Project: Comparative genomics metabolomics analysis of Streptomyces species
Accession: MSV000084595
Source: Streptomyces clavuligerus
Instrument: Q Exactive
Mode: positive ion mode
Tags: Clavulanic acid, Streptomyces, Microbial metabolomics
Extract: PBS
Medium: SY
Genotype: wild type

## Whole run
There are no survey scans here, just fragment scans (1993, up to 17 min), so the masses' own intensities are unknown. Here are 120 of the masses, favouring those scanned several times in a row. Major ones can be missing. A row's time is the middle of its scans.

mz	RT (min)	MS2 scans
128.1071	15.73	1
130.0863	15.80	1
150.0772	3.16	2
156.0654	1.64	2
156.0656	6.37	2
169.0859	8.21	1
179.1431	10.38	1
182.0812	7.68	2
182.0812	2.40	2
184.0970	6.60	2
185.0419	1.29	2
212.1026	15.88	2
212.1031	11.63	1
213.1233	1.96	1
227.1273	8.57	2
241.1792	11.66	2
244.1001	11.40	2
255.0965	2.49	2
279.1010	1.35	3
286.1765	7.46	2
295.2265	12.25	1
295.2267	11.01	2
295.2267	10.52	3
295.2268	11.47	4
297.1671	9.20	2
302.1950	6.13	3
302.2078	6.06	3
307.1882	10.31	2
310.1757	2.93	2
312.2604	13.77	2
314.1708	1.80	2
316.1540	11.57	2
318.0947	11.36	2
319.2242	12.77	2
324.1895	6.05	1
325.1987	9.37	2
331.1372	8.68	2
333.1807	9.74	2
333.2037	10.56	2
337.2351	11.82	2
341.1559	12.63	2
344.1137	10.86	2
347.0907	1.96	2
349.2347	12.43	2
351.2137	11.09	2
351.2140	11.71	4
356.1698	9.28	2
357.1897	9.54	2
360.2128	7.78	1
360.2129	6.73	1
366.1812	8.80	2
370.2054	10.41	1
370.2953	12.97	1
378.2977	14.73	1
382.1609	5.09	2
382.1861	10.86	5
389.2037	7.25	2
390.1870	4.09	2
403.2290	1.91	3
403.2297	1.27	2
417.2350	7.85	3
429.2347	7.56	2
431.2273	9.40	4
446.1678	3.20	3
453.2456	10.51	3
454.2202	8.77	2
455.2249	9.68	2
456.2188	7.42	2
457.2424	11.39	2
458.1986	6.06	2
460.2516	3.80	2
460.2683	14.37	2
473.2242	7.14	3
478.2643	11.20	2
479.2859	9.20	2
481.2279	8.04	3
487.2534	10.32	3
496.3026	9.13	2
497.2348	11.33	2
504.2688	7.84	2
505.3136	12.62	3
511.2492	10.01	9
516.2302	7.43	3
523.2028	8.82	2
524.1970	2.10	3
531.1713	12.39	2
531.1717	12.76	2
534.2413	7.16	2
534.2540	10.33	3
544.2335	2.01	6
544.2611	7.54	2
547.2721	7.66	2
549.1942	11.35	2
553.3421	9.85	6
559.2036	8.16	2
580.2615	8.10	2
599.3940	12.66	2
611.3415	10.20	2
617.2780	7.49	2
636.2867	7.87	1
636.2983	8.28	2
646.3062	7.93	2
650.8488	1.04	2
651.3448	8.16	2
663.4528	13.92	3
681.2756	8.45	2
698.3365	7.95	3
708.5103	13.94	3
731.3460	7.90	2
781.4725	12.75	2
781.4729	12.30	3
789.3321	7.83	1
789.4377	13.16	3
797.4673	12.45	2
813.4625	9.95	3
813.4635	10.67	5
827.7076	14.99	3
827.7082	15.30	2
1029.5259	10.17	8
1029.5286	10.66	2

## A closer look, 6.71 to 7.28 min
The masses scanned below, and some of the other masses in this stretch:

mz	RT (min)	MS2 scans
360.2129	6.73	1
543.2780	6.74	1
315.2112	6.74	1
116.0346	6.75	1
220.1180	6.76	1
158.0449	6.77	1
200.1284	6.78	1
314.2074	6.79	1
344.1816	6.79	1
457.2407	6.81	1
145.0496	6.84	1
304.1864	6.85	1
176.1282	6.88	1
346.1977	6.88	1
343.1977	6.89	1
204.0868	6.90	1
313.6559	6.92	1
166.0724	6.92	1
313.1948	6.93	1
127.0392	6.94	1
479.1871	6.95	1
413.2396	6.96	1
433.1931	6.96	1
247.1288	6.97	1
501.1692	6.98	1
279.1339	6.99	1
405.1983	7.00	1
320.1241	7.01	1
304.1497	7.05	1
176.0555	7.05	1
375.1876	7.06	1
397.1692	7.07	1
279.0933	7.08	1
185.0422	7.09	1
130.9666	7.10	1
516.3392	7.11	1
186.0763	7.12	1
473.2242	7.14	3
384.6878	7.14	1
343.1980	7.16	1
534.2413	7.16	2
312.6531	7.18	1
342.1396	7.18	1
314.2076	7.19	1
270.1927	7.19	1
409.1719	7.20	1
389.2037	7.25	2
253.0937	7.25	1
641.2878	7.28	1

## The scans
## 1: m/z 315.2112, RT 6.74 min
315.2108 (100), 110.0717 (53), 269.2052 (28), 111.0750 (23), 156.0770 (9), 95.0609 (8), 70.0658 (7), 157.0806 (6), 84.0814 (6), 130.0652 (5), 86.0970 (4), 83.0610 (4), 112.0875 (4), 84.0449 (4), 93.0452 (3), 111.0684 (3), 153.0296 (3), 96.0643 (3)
Losses from the precursor: CH2O2 to 269.2052. The ion is C15H28N3O4+. What was isolated is the M+1 isotope of that ion. (p = 0.95)

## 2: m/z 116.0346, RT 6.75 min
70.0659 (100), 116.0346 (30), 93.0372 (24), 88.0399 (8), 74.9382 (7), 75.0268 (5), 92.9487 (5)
The ion is C4H6NO3+. Possibly formed in the source. Some main peaks are unassigned, so the spectrum may be mixed.

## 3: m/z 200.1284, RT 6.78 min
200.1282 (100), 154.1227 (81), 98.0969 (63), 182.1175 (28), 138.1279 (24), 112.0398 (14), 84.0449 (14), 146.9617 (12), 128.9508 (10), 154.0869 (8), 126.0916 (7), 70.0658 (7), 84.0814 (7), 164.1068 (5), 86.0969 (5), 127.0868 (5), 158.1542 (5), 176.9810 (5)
Peaks explained: 154.1227 C9H16NO+, 98.0969 C6H12N+. C10H18NO3+; most likely C10H17NO3 as [M+H]+. No structure assigned. (p = 0.84)

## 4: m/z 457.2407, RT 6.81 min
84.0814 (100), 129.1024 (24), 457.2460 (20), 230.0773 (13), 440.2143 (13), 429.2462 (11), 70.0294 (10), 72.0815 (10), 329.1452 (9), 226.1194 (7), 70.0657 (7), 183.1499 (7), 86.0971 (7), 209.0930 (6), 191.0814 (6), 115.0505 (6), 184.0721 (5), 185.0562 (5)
Losses from the precursor: NH3 to 440.2143, CO to 429.2462. Low-mass fragments fit 129.1024 C6H13N2O+, 115.0505 C4H7N2O2+, 84.0814 C5H10N+, 70.0657 C4H8N+, 70.0294 C3H4NO+. Often a marker: 84.0814 (lysine or pipecolate immonium); isomers are possible. Tentative formulas, best first: C19H33N6O7+ 0.70. If right, neutral C19H32N6O7, [M+H]+.

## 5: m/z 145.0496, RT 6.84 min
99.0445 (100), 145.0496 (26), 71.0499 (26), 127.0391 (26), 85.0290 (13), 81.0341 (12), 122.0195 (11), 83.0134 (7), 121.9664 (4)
Fragment formulas: 99.0445 C5H7O2+, 71.0499 C4H7O+. The ion is C6H9O4+. (p = 1.00)

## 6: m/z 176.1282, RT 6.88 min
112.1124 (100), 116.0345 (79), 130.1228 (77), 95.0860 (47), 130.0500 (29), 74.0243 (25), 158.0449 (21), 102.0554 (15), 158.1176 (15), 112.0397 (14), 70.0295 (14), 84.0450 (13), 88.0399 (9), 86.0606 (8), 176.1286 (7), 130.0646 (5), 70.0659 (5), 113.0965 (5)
Fragment formulas: 130.1228 C7H16NO+, 112.1124 C7H14N+, 95.0860 C7H11+. C8H18NO3+; most likely C8H17NO3 as [M+H]+. No structure assigned. (p = 0.92). Class: Carboxylic acids and derivatives.
Structure candidates for C8H17NO3 [M+H]+, most likely first: 2-amino-3-hydroxyoctanoic acid, CCCCCC(O)C(N)C(=O)O, p=0.44 | other, p=0.56

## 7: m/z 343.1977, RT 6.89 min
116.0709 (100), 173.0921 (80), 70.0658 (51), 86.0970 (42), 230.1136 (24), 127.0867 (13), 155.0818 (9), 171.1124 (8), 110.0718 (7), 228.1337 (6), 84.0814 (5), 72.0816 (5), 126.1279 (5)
C15H27N4O5+; most likely C15H26N4O5 as [M+H]+. No structure assigned. (p = 0.93)

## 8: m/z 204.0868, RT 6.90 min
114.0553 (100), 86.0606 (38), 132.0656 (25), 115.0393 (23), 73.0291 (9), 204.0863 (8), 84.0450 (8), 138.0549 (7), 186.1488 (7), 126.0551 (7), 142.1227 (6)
The ion is C8H14NO5+. (p = 1.00)

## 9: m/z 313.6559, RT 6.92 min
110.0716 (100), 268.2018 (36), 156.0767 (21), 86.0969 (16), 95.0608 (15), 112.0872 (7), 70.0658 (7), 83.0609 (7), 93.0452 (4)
Low-mass fragments fit 112.0872 C5H10N3+, 110.0716 C5H8N3+, 95.0608 C5H7N2+, 86.0969 C5H12N+, 70.0658 C4H8N+. Often a marker: 110.0716 (histidine immonium), 86.0969 (leucine or isoleucine immonium); isomers are possible.

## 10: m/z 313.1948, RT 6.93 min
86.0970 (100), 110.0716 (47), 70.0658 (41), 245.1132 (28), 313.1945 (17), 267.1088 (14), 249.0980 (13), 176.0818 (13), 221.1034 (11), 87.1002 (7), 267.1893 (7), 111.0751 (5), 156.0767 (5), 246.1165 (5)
Low-mass fragments fit 110.0716 C5H8N3+, 86.0970 C5H12N+. Often a marker: 110.0716 (histidine immonium), 86.0970 (leucine or isoleucine immonium); isomers are possible.

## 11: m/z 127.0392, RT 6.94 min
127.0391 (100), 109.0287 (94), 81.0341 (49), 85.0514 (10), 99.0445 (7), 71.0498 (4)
The ion is C6H7O3+. (p = 1.00)

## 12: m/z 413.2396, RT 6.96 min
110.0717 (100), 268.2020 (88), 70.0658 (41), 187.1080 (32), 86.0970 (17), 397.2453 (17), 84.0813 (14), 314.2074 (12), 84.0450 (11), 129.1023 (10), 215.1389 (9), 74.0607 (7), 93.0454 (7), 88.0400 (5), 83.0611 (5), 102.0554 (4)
Fragments: 268.2020 C14H26N3O2+, 187.1080 C8H15N2O3+, 110.0717 C5H8N3+, 86.0970 C5H12N+, 84.0813 C5H10N+, 70.0658 C4H8N+. Tentative composition C19H33N4O6+. (p = 0.59)

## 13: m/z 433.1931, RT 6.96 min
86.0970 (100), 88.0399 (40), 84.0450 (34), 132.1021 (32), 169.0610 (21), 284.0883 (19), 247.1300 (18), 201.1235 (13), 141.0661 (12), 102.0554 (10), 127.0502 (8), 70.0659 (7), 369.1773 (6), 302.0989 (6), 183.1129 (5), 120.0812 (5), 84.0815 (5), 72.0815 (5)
Tentative composition C17H29N4O9+. The call may need more than this one scan. (p = 0.57)

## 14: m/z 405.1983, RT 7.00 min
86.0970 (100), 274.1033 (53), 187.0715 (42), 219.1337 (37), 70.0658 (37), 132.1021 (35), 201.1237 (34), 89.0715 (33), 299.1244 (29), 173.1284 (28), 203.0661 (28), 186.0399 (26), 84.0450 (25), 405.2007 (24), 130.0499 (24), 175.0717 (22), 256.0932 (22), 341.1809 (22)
Peaks explained: 274.1033 C10H16N3O6+, 219.1337 C9H19N2O4+, 187.0715 C7H11N2O4+, 132.1021 C6H14NO2+, 86.0970 C5H12N+, 70.0658 C4H8N+. C16H29N4O8+; most likely C16H28N4O8 as [M+H]+. No structure assigned. (p = 0.99). Class: Polypeptides.
Structure candidates for C16H28N4O8 [M+H]+, most likely first: CCC(C)C(NC(=O)C(CO)NC(=O)C(CC(=O)O)NC(=O)C(C)N)C(=O)O (in silico), p=0.13 | CC(C)CC(NC(=O)C(CO)NC(=O)C(CC(=O)O)NC(=O)C(C)N)C(=O)O (in silico), p=0.06 | other, p=0.81

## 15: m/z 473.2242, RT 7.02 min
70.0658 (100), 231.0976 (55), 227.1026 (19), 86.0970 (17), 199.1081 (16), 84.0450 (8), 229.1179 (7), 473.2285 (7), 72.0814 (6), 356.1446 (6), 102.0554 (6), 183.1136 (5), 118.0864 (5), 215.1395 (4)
Assigned ions: 231.0976 C9H15N2O5+, 227.1026 C10H15N2O4+, 199.1081 C9H15N2O3+, 86.0970 C5H12N+, 84.0450 C4H6NO+, 70.0658 C4H8N+. C20H33N4O9+; most likely C20H32N4O9 as [M+H]+. No structure assigned. (p = 0.96). Class: Polypeptides.
Structure candidates for C20H32N4O9 [M+H]+, most likely first: CCC(C)C(NC(=O)C(N)CCC(=O)O)C(=O)N1CCCC1C(=O)NC(CC(=O)O)C(=O)O (in silico), p=0.06 | CC(C)CC(NC(=O)C(N)CCC(=O)O)C(=O)N1CCCC1C(=O)NC(CC(=O)O)C(=O)O (in silico), p=0.04 | CCC(C)C(N)C(=O)NC(CCC(=O)O)C(=O)N1CCCC1C(=O)NC(CC(=O)O)C(=O)O (in silico), p=0.04 | other, p=0.86

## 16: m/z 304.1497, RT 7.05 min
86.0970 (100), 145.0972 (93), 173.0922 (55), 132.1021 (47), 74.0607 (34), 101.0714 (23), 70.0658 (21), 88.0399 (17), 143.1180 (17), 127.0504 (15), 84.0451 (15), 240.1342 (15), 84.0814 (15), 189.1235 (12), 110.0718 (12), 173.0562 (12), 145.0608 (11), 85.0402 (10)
C12H22N3O6+; most likely C12H21N3O6 as [M+H]+. No structure assigned. (p = 1.00)

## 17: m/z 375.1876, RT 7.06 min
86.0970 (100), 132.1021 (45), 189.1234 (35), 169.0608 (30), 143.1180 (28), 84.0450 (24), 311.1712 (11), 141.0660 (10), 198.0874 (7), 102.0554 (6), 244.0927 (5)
C15H27N4O7+; most likely C15H26N4O7 as [M+H]+. No structure assigned. (p = 0.99). Class: Polypeptides.
Structure candidates for C15H26N4O7 [M+H]+, most likely first: CC(C)CC(NC(=O)CNC(=O)CNC(=O)C(N)CCC(=O)O)C(=O)O (in silico), p=0.13 | CCC(C)C(NC(=O)CNC(=O)CNC(=O)C(N)CCC(=O)O)C(=O)O (in silico), p=0.06 | other, p=0.81

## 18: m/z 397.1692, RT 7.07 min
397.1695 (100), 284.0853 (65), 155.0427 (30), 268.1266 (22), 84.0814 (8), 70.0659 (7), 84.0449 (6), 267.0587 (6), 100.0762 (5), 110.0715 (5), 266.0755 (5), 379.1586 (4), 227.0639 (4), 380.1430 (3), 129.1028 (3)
Losses from the precursor: C5H7NO3 to 268.1266. Assigned ions: 284.0853 C9H15N3NaO6+, 268.1266 C10H19N3NaO4+, 155.0427 C4H8N2NaO3+, 84.0814 C5H10N+, 84.0449 C4H6NO+, 70.0659 C4H8N+. Tentative composition C15H26N4NaO7+. (p = 0.67)

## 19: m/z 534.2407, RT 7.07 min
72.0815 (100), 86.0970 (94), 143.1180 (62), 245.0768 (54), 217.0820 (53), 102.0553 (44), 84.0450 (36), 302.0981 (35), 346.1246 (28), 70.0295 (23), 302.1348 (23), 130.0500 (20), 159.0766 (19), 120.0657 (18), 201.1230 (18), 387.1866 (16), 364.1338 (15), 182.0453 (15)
C21H36N5O11+; most likely C21H35N5O11 as [M+H]+. No structure assigned. (p = 0.93) Class: Polypeptides.

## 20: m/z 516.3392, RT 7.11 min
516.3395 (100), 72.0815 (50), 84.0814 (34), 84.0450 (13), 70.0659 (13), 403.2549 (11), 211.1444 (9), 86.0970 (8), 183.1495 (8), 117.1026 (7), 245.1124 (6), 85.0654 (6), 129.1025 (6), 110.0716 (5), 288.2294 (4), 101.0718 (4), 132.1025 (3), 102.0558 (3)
Assigned ions: 403.2549 C18H35N4O6+, 211.1444 C11H19N2O2+, 84.0814 C5H10N+, 84.0450 C4H6NO+, 72.0815 C4H10N+, 70.0659 C4H8N+. Tentative composition C24H46N5O7+. (p = 0.65)

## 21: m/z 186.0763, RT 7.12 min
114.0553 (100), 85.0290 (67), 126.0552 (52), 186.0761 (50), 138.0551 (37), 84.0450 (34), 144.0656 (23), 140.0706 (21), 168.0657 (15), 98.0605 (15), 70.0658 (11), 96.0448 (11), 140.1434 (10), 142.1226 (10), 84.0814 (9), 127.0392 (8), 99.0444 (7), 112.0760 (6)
Assigned ions: 114.0553 C5H8NO2+, 85.0290 C4H5O2+. The ion is C8H12NO4+. (p = 1.00)

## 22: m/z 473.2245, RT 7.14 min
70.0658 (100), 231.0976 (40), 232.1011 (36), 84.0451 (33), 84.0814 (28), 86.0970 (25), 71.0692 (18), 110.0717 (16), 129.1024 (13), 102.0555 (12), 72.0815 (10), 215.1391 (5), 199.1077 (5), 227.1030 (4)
The ion is C20H33N4O9+. (p = 1.00) Class: Polypeptides.

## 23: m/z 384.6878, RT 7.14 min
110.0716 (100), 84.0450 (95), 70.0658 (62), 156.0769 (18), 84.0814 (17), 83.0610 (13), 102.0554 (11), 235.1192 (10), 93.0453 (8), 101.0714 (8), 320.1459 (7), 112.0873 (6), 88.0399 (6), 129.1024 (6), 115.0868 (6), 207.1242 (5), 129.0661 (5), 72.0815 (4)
Low-mass fragments fit 156.0769 C6H10N3O2+, 110.0716 C5H8N3+, 84.0814 C5H10N+, 84.0450 C4H6NO+, 83.0610 C4H7N2+. Often a marker: 110.0716 (histidine immonium), 84.0814 (lysine or pipecolate immonium), 84.0450 (glutamate or glutamine fragment); isomers are possible.

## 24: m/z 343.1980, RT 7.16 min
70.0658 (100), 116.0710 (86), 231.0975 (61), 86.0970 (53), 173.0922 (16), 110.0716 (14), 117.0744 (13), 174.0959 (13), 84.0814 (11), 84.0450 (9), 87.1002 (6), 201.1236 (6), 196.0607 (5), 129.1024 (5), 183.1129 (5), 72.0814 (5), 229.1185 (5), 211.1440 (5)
Assigned product ions: 116.0710 C5H10NO2+, 70.0658 C4H8N+. [M+H]+ of C15H26N4O5; a weak lead is Leu-Asn-Pro, CC(C)CC(N)C(=O)NC(CC(N)=O)C(=O)N1CCCC1C(=O)O or something close to it. (p = 0.51).
Structure candidates for C15H26N4O5 [M+H]+, most likely first: Leu-Asn-Pro, CC(C)CC(N)C(=O)NC(CC(N)=O)C(=O)N1CCCC1C(=O)O, p=0.12 | Ile-Asn-Pro, CCC(C)C(N)C(=O)NC(CC(N)=O)C(=O)N1CCCC1C(=O)O, p=0.06 | other, p=0.82

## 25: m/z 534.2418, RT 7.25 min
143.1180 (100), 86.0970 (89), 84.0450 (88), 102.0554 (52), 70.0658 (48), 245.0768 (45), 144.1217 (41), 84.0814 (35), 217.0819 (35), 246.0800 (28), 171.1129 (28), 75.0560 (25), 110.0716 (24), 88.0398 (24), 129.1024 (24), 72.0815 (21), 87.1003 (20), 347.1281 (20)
C21H36N5O11+; most likely C21H35N5O11 as [M+H]+. No structure assigned. (p = 0.95) Class: Polypeptides.

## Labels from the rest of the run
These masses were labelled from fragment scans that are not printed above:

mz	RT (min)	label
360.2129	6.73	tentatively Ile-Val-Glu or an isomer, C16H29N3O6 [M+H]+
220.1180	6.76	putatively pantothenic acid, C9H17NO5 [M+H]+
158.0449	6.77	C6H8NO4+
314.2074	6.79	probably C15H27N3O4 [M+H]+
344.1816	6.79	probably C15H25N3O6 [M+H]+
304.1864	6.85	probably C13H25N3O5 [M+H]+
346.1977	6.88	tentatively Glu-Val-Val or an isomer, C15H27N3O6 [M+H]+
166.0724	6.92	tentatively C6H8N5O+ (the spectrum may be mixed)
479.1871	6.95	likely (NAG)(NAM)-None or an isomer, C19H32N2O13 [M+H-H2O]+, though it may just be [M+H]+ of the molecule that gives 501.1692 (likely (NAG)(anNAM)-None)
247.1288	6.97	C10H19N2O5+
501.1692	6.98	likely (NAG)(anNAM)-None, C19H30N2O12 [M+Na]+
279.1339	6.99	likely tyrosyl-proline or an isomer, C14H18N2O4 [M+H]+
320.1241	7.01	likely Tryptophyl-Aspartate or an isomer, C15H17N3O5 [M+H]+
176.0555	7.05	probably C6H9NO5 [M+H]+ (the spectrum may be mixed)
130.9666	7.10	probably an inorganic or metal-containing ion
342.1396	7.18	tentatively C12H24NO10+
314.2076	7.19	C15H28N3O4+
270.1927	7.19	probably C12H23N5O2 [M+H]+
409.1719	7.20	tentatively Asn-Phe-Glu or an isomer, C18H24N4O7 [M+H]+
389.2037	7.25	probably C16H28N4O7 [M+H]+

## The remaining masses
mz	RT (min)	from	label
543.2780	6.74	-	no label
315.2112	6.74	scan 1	perhaps an isotope peak of C15H28N3O4+
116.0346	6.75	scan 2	probably C4H6NO3+ (the spectrum may be mixed)
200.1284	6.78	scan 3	probably C10H17NO3 [M+H]+
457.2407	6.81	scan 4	no label
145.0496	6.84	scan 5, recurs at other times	C6H9O4+ (perhaps background, or a peak's tail)
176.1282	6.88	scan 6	probably C8H17NO3 [M+H]+
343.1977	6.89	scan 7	probably C15H26N4O5 [M+H]+
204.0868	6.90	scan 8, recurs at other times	C8H14NO5+ (perhaps background, or a peak's tail)
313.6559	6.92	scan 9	no label
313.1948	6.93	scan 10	no label
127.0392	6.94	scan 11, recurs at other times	C6H7O3+ (perhaps background, or a peak's tail)
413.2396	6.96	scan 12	tentatively C19H33N4O6+
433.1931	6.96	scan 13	tentatively C17H29N4O9+
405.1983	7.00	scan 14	probably C16H28N4O8 [M+H]+
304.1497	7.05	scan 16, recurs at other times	probably C12H21N3O6 [M+H]+ (perhaps background, or a peak's tail)
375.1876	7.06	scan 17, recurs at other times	probably C15H26N4O7 [M+H]+ (perhaps background, or a peak's tail)
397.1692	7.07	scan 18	tentatively C15H26N4NaO7+
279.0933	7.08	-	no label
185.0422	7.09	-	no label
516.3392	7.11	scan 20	tentatively C24H46N5O7+
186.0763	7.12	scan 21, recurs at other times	C8H12NO4+ (perhaps background, or a peak's tail)
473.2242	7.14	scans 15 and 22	probably C20H32N4O9 [M+H]+
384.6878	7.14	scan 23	no label
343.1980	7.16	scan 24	tentatively Leu-Asn-Pro or an isomer, C15H26N4O5 [M+H]+
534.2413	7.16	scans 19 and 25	probably C21H35N5O11 [M+H]+
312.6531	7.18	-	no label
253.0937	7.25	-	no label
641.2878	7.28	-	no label